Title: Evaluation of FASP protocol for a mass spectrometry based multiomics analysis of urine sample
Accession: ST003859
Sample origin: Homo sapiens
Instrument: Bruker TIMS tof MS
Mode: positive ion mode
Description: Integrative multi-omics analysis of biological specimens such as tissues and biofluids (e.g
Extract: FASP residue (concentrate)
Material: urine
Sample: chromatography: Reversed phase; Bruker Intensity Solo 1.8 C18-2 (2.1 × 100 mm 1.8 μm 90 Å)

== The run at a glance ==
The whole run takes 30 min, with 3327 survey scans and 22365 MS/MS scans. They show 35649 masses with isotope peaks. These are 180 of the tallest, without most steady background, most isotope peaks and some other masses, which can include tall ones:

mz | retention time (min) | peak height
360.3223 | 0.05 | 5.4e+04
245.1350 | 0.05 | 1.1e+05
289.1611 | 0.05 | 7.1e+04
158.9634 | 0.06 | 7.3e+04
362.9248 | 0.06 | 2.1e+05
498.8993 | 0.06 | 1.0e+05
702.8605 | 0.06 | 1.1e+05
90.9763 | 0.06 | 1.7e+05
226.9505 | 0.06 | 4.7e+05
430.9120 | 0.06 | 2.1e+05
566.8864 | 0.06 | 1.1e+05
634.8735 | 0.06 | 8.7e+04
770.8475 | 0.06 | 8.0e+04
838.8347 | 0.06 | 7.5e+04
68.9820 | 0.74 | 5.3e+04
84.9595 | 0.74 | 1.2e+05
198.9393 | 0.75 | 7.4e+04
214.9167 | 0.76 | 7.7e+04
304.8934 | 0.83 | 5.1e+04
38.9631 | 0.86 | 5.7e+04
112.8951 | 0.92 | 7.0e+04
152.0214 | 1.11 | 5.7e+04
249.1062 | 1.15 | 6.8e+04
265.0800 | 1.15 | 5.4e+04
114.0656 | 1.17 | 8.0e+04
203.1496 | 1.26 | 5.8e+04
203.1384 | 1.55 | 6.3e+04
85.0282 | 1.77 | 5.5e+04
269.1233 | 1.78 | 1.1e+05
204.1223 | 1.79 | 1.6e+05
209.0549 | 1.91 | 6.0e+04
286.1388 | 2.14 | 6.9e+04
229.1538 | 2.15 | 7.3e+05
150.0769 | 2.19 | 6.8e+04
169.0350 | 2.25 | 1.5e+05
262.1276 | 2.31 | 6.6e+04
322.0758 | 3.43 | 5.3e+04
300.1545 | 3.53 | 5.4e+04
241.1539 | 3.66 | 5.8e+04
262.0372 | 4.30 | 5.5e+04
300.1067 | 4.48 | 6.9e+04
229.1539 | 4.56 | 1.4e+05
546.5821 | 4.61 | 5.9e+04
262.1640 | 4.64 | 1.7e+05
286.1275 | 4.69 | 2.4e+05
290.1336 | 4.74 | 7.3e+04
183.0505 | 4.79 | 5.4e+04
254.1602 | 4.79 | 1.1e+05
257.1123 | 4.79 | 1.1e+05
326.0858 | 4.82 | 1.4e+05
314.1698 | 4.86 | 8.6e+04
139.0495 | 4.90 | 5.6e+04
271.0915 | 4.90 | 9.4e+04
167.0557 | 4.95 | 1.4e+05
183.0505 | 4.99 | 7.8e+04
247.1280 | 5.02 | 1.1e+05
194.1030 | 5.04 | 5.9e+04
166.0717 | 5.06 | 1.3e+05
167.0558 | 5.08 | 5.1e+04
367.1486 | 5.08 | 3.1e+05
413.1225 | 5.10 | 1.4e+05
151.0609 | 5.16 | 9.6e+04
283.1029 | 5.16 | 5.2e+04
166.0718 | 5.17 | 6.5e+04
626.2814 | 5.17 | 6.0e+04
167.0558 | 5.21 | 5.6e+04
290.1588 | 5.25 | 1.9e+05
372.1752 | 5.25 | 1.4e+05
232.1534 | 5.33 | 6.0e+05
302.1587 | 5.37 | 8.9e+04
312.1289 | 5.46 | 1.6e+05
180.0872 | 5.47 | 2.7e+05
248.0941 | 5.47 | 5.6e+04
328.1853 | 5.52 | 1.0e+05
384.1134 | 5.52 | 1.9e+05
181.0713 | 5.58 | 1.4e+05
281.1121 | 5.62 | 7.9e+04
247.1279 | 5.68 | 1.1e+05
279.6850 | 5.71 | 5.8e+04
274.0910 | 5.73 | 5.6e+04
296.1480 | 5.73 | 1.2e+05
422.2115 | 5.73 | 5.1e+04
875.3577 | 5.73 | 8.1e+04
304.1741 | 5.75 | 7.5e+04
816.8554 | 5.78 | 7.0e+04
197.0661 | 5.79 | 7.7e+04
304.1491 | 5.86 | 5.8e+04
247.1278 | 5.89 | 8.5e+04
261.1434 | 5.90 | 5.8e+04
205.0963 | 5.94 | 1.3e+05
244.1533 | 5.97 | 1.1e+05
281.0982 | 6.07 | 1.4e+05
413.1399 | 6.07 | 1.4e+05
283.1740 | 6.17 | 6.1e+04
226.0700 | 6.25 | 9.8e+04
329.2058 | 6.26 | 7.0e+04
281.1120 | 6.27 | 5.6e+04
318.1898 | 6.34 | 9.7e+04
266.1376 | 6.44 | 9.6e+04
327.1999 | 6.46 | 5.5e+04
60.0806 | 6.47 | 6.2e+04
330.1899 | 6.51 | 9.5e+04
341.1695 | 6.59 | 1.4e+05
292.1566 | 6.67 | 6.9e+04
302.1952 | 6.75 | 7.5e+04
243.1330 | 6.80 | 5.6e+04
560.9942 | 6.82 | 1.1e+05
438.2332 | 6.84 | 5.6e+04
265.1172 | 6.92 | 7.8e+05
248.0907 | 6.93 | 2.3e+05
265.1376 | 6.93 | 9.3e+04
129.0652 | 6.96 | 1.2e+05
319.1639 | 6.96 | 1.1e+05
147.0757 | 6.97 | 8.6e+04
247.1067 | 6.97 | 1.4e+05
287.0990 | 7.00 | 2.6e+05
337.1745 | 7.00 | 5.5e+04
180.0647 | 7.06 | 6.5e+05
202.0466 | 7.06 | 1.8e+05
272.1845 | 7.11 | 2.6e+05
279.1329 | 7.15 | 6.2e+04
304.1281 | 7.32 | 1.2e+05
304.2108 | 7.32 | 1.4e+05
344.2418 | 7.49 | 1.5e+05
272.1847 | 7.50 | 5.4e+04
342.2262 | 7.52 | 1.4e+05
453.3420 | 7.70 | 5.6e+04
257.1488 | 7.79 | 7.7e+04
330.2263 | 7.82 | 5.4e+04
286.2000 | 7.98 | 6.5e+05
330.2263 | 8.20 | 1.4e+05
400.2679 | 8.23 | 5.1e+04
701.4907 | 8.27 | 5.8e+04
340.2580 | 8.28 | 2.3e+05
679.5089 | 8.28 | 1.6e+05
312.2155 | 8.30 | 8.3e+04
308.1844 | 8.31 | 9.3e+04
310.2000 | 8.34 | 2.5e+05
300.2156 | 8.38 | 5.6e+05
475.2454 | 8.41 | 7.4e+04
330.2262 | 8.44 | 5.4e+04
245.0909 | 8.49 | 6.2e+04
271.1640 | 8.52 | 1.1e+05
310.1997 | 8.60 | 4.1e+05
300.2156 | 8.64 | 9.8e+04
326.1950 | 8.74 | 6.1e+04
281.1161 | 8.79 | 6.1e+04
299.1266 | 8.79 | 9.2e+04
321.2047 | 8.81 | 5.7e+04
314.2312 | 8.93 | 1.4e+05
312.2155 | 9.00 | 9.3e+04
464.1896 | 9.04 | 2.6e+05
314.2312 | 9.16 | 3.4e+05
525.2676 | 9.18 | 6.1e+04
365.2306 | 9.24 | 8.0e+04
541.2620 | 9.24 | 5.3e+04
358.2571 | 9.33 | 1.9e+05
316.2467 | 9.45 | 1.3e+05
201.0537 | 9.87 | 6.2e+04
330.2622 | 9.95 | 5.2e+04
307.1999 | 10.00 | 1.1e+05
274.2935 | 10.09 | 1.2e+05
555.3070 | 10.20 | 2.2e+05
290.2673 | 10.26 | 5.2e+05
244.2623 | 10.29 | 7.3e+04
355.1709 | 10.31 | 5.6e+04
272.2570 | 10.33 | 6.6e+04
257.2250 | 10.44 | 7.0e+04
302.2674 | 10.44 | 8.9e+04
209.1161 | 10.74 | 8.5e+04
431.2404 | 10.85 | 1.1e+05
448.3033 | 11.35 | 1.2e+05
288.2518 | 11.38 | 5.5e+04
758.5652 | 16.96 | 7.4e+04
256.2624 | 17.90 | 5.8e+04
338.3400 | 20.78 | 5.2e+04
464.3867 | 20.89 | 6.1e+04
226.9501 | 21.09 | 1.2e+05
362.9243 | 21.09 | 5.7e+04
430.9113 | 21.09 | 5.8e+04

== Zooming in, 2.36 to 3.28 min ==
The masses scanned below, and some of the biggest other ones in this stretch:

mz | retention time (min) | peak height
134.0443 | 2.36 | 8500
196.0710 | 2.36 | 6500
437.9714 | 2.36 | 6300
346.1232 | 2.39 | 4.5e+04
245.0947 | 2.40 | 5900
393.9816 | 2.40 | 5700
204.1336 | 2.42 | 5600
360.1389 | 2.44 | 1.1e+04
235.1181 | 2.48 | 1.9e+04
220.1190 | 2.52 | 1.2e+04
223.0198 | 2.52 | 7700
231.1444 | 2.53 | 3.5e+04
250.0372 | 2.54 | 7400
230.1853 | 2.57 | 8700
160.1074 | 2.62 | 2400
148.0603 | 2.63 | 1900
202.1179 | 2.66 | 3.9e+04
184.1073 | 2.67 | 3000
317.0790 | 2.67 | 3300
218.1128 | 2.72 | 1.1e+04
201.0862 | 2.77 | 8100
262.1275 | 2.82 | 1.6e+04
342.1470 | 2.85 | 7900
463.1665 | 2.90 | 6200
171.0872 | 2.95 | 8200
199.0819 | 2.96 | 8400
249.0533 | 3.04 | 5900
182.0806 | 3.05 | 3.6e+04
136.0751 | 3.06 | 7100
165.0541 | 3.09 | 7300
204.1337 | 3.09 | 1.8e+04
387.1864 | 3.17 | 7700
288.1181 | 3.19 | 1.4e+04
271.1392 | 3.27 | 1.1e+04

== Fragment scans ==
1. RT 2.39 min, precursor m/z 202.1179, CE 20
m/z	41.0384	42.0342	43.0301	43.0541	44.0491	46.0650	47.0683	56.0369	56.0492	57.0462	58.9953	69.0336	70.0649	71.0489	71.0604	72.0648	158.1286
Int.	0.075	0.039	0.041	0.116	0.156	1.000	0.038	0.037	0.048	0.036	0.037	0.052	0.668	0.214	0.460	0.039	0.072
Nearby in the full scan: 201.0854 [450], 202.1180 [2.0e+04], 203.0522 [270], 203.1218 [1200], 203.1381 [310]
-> Tentatively 2-Oxo-5-(3,3-dimethylguanidine-1-yl)pentanoic acid, CN(C)C(N)=NCCCC(=O)C(=O)O (C8H15N3O3, [M+H]+). Likely class: Carboxylic acids and derivatives.
Assigned peaks:
  41.0384: C3H5+
  43.0541: C3H7+
  44.0491: C2H6N+
  46.0650: C2H8N+
  56.0492: C3H6N+
  69.0336: C4H5O+
  70.0649: C4H8N+
  71.0489: C4H7O+
  71.0604: C3H7N2+
  158.1286: C7H16N3O+ (loss of CO2)
Possible structures for C8H15N3O3 [M+H]+ (probability):
  2-Oxo-5-(3,3-dimethylguanidine-1-yl)pentanoic acid, CN(C)C(N)=NCCCC(=O)C(=O)O: 66%
  CN(C)NC=NCCCC(=O)C(=O)O: 5%
  not listed: 29%

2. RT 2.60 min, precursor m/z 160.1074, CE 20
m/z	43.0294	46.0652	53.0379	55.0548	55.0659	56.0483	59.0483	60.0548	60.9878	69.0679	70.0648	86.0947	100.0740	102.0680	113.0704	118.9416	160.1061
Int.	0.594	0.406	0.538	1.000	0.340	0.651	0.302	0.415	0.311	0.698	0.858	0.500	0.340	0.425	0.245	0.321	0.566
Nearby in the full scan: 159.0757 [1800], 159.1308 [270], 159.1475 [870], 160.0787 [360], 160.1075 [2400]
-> Best ion formula, uncertain: C6H14N3O2+.
Assigned peaks:
  46.0652: C2H8N+
  53.0379: C4H5+
  55.0548: C4H7+
  56.0483: C3H6N+
  59.0483: C3H7O+
  70.0648: C4H8N+ (loss of C2H6N2O2)
  113.0704: C5H9N2O+ (loss of CH5NO)
  160.1061: C6H14N3O2+ precursor

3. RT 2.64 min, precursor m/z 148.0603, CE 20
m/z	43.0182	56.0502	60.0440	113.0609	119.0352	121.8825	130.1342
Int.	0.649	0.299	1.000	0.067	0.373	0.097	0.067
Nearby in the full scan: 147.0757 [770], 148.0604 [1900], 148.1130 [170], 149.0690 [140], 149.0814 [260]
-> Ion formula C5H10NO4+; adduct and structure open. Possibly formed in the source.
Assigned peaks:
  43.0182: C2H3O+
  56.0502: C3H6N+ (loss of C2H4O4)
  60.0440: C2H6NO+ (loss of C3H4O3)

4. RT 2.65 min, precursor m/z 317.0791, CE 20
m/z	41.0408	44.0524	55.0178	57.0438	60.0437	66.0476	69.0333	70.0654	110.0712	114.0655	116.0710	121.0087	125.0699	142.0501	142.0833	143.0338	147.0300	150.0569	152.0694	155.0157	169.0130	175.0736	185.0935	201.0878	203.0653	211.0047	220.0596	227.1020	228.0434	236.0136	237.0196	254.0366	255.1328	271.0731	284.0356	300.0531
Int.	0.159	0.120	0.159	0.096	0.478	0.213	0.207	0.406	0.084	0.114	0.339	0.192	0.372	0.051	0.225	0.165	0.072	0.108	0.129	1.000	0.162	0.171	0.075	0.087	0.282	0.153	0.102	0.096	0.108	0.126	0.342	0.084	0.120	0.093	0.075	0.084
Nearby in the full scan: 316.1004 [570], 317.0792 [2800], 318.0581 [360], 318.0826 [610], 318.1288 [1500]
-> Low-mass fragments fit 114.0655 C4H8N3O+, 110.0712 C5H8N3+, 70.0654 C4H8N+, 69.0333 C4H5O+, 60.0437 C2H6NO+, 55.0178 C3H3O+. Commonly read as 70.0654 (proline immonium), though other structures fit. Ranked ion formulas (unconfirmed): C12H17N2O6S+ 0.49. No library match.

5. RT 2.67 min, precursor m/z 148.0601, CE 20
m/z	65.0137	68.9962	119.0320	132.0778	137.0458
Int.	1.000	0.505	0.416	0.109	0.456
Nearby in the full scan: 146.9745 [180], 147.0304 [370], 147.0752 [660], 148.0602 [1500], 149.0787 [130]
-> Best ion formula, uncertain: C5H10NO4+. This scan alone may not settle the call. Some main peaks are unassigned, so the spectrum may be mixed.

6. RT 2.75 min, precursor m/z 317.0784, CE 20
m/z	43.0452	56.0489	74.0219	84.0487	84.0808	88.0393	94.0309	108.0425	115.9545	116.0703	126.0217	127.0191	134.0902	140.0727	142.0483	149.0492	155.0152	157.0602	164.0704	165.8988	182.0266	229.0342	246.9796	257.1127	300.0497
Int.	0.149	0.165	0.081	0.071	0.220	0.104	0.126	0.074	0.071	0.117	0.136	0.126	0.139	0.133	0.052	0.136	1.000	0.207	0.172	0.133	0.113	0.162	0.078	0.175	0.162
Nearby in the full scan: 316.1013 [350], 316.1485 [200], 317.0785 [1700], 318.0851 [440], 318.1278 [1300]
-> Best ion formula, uncertain: C12H17N2O6S+.
Assigned peaks:
  56.0489: C3H6N+
  84.0808: C5H10N+
  88.0393: C3H6NO2+
  94.0309: C2H8NOS+
  116.0703: C5H10NO2+
  126.0217: C2H8NO3S+
  155.0152: C7H7O2S+
  157.0602: C6H9N2O3+
  164.0704: C9H10NO2+
  182.0266: C8H8NO2S+
  257.1127: C11H17N2O5+ (loss of COS)

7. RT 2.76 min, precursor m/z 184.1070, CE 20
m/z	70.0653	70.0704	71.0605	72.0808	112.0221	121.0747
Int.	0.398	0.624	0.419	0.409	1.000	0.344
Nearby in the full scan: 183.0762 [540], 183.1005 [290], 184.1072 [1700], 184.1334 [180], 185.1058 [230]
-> Ion formula C8H14N3O2+; adduct and structure open. Another ion of the same compound would help confirm this.

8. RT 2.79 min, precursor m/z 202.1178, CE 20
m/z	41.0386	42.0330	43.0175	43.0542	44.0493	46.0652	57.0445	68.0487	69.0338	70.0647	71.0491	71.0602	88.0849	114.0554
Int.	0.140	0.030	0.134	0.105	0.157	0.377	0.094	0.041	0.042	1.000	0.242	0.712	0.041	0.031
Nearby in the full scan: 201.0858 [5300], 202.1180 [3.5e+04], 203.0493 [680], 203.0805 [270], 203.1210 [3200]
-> C8H16N3O3+; most likely C8H15N3O3 as [M+H]+. No structure assigned. Likely class: Carboxylic acids and derivatives.
Assigned peaks:
  41.0386: C3H5+
  43.0175: C2H3O+
  43.0542: C3H7+
  44.0493: C2H6N+
  46.0652: C2H8N+
  57.0445: C2H5N2+
  68.0487: C4H6N+
  69.0338: C4H5O+
  70.0647: C4H8N+
  71.0491: C4H7O+
  71.0602: C3H7N2+
Possible structures for C8H15N3O3 [M+H]+ (probability):
  2-Oxo-5-(3,3-dimethylguanidine-1-yl)pentanoic acid, CN(C)C(N)=NCCCC(=O)C(=O)O: 34%
  5-(3,3'-dimethylguanidino)-2-oxopentanoate, CN=C(NC)NCCCC(=O)C(=O)O: 26%
  CN(C)NC=NCCCC(=O)C(=O)O: 5%
  not listed: 35%

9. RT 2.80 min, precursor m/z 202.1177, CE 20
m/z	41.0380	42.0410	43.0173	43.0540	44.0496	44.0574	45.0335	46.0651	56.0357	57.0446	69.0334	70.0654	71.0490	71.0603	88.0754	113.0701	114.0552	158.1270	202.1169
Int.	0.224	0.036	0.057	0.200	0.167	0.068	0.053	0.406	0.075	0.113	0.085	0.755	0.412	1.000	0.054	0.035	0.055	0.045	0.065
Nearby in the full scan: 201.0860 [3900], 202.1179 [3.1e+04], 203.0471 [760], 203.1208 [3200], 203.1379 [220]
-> C8H16N3O3+; most likely C8H15N3O3 as [M+H]+. No structure assigned. Likely class: Carboxylic acids and derivatives.
Assigned peaks:
  41.0380: C3H5+
  43.0173: C2H3O+
  43.0540: C3H7+
  44.0496: C2H6N+
  45.0335: C2H5O+
  46.0651: C2H8N+
  57.0446: C2H5N2+
  69.0334: C4H5O+
  70.0654: C4H8N+
  71.0490: C4H7O+
  71.0603: C3H7N2+
  88.0754: C4H10NO+
  114.0552: C5H8NO2+ (loss of C3H8N2O)
  202.1169: C8H16N3O3+ precursor
Possible structures for C8H15N3O3 [M+H]+ (probability):
  2-Oxo-5-(3,3-dimethylguanidine-1-yl)pentanoic acid, CN(C)C(N)=NCCCC(=O)C(=O)O: 34%
  5-(3,3'-dimethylguanidino)-2-oxopentanoate, CN=C(NC)NCCCC(=O)C(=O)O: 26%
  CN(C)NC=NCCCC(=O)C(=O)O: 5%
  not listed: 35%

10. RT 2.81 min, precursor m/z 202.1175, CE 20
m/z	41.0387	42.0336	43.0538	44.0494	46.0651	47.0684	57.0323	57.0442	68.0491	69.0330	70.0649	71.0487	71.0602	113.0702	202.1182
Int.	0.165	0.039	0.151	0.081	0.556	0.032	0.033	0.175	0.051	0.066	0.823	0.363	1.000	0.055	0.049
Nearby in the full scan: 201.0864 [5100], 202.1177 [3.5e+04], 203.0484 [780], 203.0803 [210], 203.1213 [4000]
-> C8H16N3O3+; most likely C8H15N3O3 as [M+H]+. No structure assigned. Likely class: Carboxylic acids and derivatives.
Assigned peaks:
  41.0387: C3H5+
  43.0538: C3H7+
  44.0494: C2H6N+
  46.0651: C2H8N+
  57.0442: C2H5N2+
  68.0491: C4H6N+
  69.0330: C4H5O+
  70.0649: C4H8N+
  71.0487: C4H7O+
  71.0602: C3H7N2+
  113.0702: C5H9N2O+ (loss of C3H7NO2)
  202.1182: C8H16N3O3+ precursor
Possible structures for C8H15N3O3 [M+H]+ (probability):
  2-Oxo-5-(3,3-dimethylguanidine-1-yl)pentanoic acid, CN(C)C(N)=NCCCC(=O)C(=O)O: 34%
  5-(3,3'-dimethylguanidino)-2-oxopentanoate, CN=C(NC)NCCCC(=O)C(=O)O: 26%
  CN(C)NC=NCCCC(=O)C(=O)O: 5%
  not listed: 35%

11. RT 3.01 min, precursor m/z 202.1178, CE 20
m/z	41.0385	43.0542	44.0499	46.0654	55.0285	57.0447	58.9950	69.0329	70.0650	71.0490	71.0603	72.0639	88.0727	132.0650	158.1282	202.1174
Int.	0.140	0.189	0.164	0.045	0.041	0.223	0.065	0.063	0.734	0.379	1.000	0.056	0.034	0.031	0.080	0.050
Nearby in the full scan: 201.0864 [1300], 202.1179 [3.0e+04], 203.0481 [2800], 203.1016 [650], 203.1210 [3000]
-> C8H16N3O3+; most likely C8H15N3O3 as [M+H]+. No structure assigned. Likely class: Carboxylic acids and derivatives.
Assigned peaks:
  41.0385: C3H5+
  43.0542: C3H7+
  44.0499: C2H6N+
  46.0654: C2H8N+
  55.0285: C2H3N2+
  57.0447: C2H5N2+
  69.0329: C4H5O+
  70.0650: C4H8N+
  71.0490: C4H7O+
  71.0603: C3H7N2+
  158.1282: C7H16N3O+ (loss of CO2)
  202.1174: C8H16N3O3+ precursor
Possible structures for C8H15N3O3 [M+H]+ (probability):
  2-Oxo-5-(3,3-dimethylguanidine-1-yl)pentanoic acid, CN(C)C(N)=NCCCC(=O)C(=O)O: 35%
  5-(3,3'-dimethylguanidino)-2-oxopentanoate, CN=C(NC)NCCCC(=O)C(=O)O: 26%
  CN(C)NC=NCCCC(=O)C(=O)O: 5%
  not listed: 34%

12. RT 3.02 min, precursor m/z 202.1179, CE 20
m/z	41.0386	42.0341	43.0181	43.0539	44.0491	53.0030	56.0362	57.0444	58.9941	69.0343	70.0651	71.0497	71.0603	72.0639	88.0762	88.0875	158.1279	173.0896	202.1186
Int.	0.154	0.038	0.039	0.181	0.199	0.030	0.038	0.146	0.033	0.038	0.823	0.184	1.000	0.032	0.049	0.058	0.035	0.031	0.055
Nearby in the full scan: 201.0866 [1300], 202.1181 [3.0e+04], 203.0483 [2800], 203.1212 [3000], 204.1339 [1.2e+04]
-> Ion formula C8H16N3O3+; adduct and structure open. Likely class: Carboxylic acids and derivatives.
Assigned peaks:
  41.0386: C3H5+
  43.0539: C3H7+
  44.0491: C2H6N+
  57.0444: C2H5N2+
  70.0651: C4H8N+
  71.0497: C4H7O+
  71.0603: C3H7N2+
  88.0762: C4H10NO+
  202.1186: C8H16N3O3+ precursor

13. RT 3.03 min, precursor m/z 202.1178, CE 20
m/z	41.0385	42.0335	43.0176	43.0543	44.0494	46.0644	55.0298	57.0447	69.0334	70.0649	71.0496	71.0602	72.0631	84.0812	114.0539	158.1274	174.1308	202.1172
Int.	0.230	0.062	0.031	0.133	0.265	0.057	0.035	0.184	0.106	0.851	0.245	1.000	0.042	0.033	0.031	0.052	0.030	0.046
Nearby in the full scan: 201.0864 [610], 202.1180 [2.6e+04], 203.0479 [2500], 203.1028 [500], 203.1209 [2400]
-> C8H16N3O3+; most likely C8H15N3O3 as [M+H]+. No structure assigned. Likely class: Carboxylic acids and derivatives.
Assigned peaks:
  41.0385: C3H5+
  42.0335: C2H4N+
  43.0543: C3H7+
  44.0494: C2H6N+
  46.0644: C2H8N+
  57.0447: C2H5N2+
  69.0334: C4H5O+
  70.0649: C4H8N+
  71.0496: C4H7O+
  71.0602: C3H7N2+
  158.1274: C7H16N3O+ (loss of CO2)
  202.1172: C8H16N3O3+ precursor
Possible structures for C8H15N3O3 [M+H]+ (probability):
  2-Oxo-5-(3,3-dimethylguanidine-1-yl)pentanoic acid, CN(C)C(N)=NCCCC(=O)C(=O)O: 35%
  5-(3,3'-dimethylguanidino)-2-oxopentanoate, CN=C(NC)NCCCC(=O)C(=O)O: 26%
  CN(C)NC=NCCCC(=O)C(=O)O: 5%
  not listed: 34%

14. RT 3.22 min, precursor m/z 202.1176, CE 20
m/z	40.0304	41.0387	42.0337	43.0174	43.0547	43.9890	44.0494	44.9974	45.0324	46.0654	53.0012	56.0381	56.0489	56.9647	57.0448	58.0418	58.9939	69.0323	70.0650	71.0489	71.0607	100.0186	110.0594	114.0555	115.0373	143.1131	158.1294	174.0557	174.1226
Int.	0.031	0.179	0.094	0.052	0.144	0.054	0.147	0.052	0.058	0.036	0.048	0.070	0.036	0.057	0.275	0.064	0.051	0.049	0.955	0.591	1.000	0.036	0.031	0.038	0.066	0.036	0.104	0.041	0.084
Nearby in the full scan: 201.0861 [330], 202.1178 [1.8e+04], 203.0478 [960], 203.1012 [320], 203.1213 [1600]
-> C8H16N3O3+; most likely C8H15N3O3 as [M+H]+. No structure assigned. Likely class: Carboxylic acids and derivatives.
Assigned peaks:
  41.0387: C3H5+
  42.0337: C2H4N+
  43.0174: C2H3O+
  43.0547: C3H7+
  44.0494: C2H6N+
  44.9974: CHO2+
  45.0324: C2H5O+
  53.0012: C3HO+
  57.0448: C2H5N2+
  69.0323: C4H5O+
  70.0650: C4H8N+
  71.0489: C4H7O+
  71.0607: C3H7N2+
  174.1226: C7H16N3O2+ (loss of CO)
Possible structures for C8H15N3O3 [M+H]+ (probability):
  2-Oxo-5-(3,3-dimethylguanidine-1-yl)pentanoic acid, CN(C)C(N)=NCCCC(=O)C(=O)O: 34%
  5-(3,3'-dimethylguanidino)-2-oxopentanoate, CN=C(NC)NCCCC(=O)C(=O)O: 26%
  CN(C)NC=NCCCC(=O)C(=O)O: 5%
  not listed: 35%

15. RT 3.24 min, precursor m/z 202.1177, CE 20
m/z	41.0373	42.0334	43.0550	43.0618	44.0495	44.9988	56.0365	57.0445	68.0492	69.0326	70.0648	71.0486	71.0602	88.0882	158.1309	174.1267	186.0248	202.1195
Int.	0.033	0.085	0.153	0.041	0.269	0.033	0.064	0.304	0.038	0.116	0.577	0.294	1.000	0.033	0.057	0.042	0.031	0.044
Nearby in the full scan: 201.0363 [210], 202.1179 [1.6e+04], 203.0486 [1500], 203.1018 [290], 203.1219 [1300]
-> C8H16N3O3+; most likely C8H15N3O3 as [M+H]+. No structure assigned. Likely class: Carboxylic acids and derivatives.
Assigned peaks:
  42.0334: C2H4N+
  43.0550: C3H7+
  44.0495: C2H6N+
  57.0445: C2H5N2+
  69.0326: C4H5O+
  70.0648: C4H8N+
  71.0486: C4H7O+
  71.0602: C3H7N2+
  202.1195: C8H16N3O3+ precursor
Possible structures for C8H15N3O3 [M+H]+ (probability):
  2-Oxo-5-(3,3-dimethylguanidine-1-yl)pentanoic acid, CN(C)C(N)=NCCCC(=O)C(=O)O: 34%
  5-(3,3'-dimethylguanidino)-2-oxopentanoate, CN=C(NC)NCCCC(=O)C(=O)O: 26%
  CN(C)NC=NCCCC(=O)C(=O)O: 5%
  not listed: 35%

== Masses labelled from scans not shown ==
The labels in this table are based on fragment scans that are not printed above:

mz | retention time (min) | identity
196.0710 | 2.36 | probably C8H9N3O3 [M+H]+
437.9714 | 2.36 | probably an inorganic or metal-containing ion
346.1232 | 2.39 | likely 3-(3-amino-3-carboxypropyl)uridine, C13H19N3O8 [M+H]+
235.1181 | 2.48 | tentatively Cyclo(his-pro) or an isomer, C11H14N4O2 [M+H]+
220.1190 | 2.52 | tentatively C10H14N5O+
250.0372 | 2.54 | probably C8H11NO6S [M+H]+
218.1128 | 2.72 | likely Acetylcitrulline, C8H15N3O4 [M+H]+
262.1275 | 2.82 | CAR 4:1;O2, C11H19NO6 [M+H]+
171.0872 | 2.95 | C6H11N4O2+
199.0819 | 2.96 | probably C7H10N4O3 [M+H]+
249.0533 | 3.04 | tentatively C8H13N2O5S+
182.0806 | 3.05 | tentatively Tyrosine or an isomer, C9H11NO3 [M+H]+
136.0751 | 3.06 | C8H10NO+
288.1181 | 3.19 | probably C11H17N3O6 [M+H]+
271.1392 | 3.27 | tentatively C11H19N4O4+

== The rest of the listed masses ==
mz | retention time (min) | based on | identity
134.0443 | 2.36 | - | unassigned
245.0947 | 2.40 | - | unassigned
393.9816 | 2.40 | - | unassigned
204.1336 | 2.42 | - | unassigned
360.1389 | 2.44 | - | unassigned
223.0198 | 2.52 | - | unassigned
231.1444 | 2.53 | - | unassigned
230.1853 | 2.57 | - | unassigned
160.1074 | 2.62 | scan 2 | tentatively C6H14N3O2+
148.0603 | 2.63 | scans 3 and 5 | probably C5H10NO4+
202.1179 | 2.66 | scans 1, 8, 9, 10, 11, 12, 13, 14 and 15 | tentatively 2-Oxo-5-(3,3-dimethylguanidine-1-yl)pentanoic acid, C8H15N3O3 [M+H]+
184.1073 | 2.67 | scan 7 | probably C8H14N3O2+
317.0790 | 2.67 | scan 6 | tentatively C12H17N2O6S+
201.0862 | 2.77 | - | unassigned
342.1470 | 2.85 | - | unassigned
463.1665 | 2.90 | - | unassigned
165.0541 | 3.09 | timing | probably [M+H-NH3]+ of the molecule that gives 182.0806 (tentatively Tyrosine or an isomer)
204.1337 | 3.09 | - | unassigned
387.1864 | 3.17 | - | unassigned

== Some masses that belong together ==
- At 3.05 min, 2 masses probably come from one molecule, tentatively Tyrosine or an isomer (C9H11NO3): 182.0806 [M+H]+ and 165.0541 [M+H-NH3]+.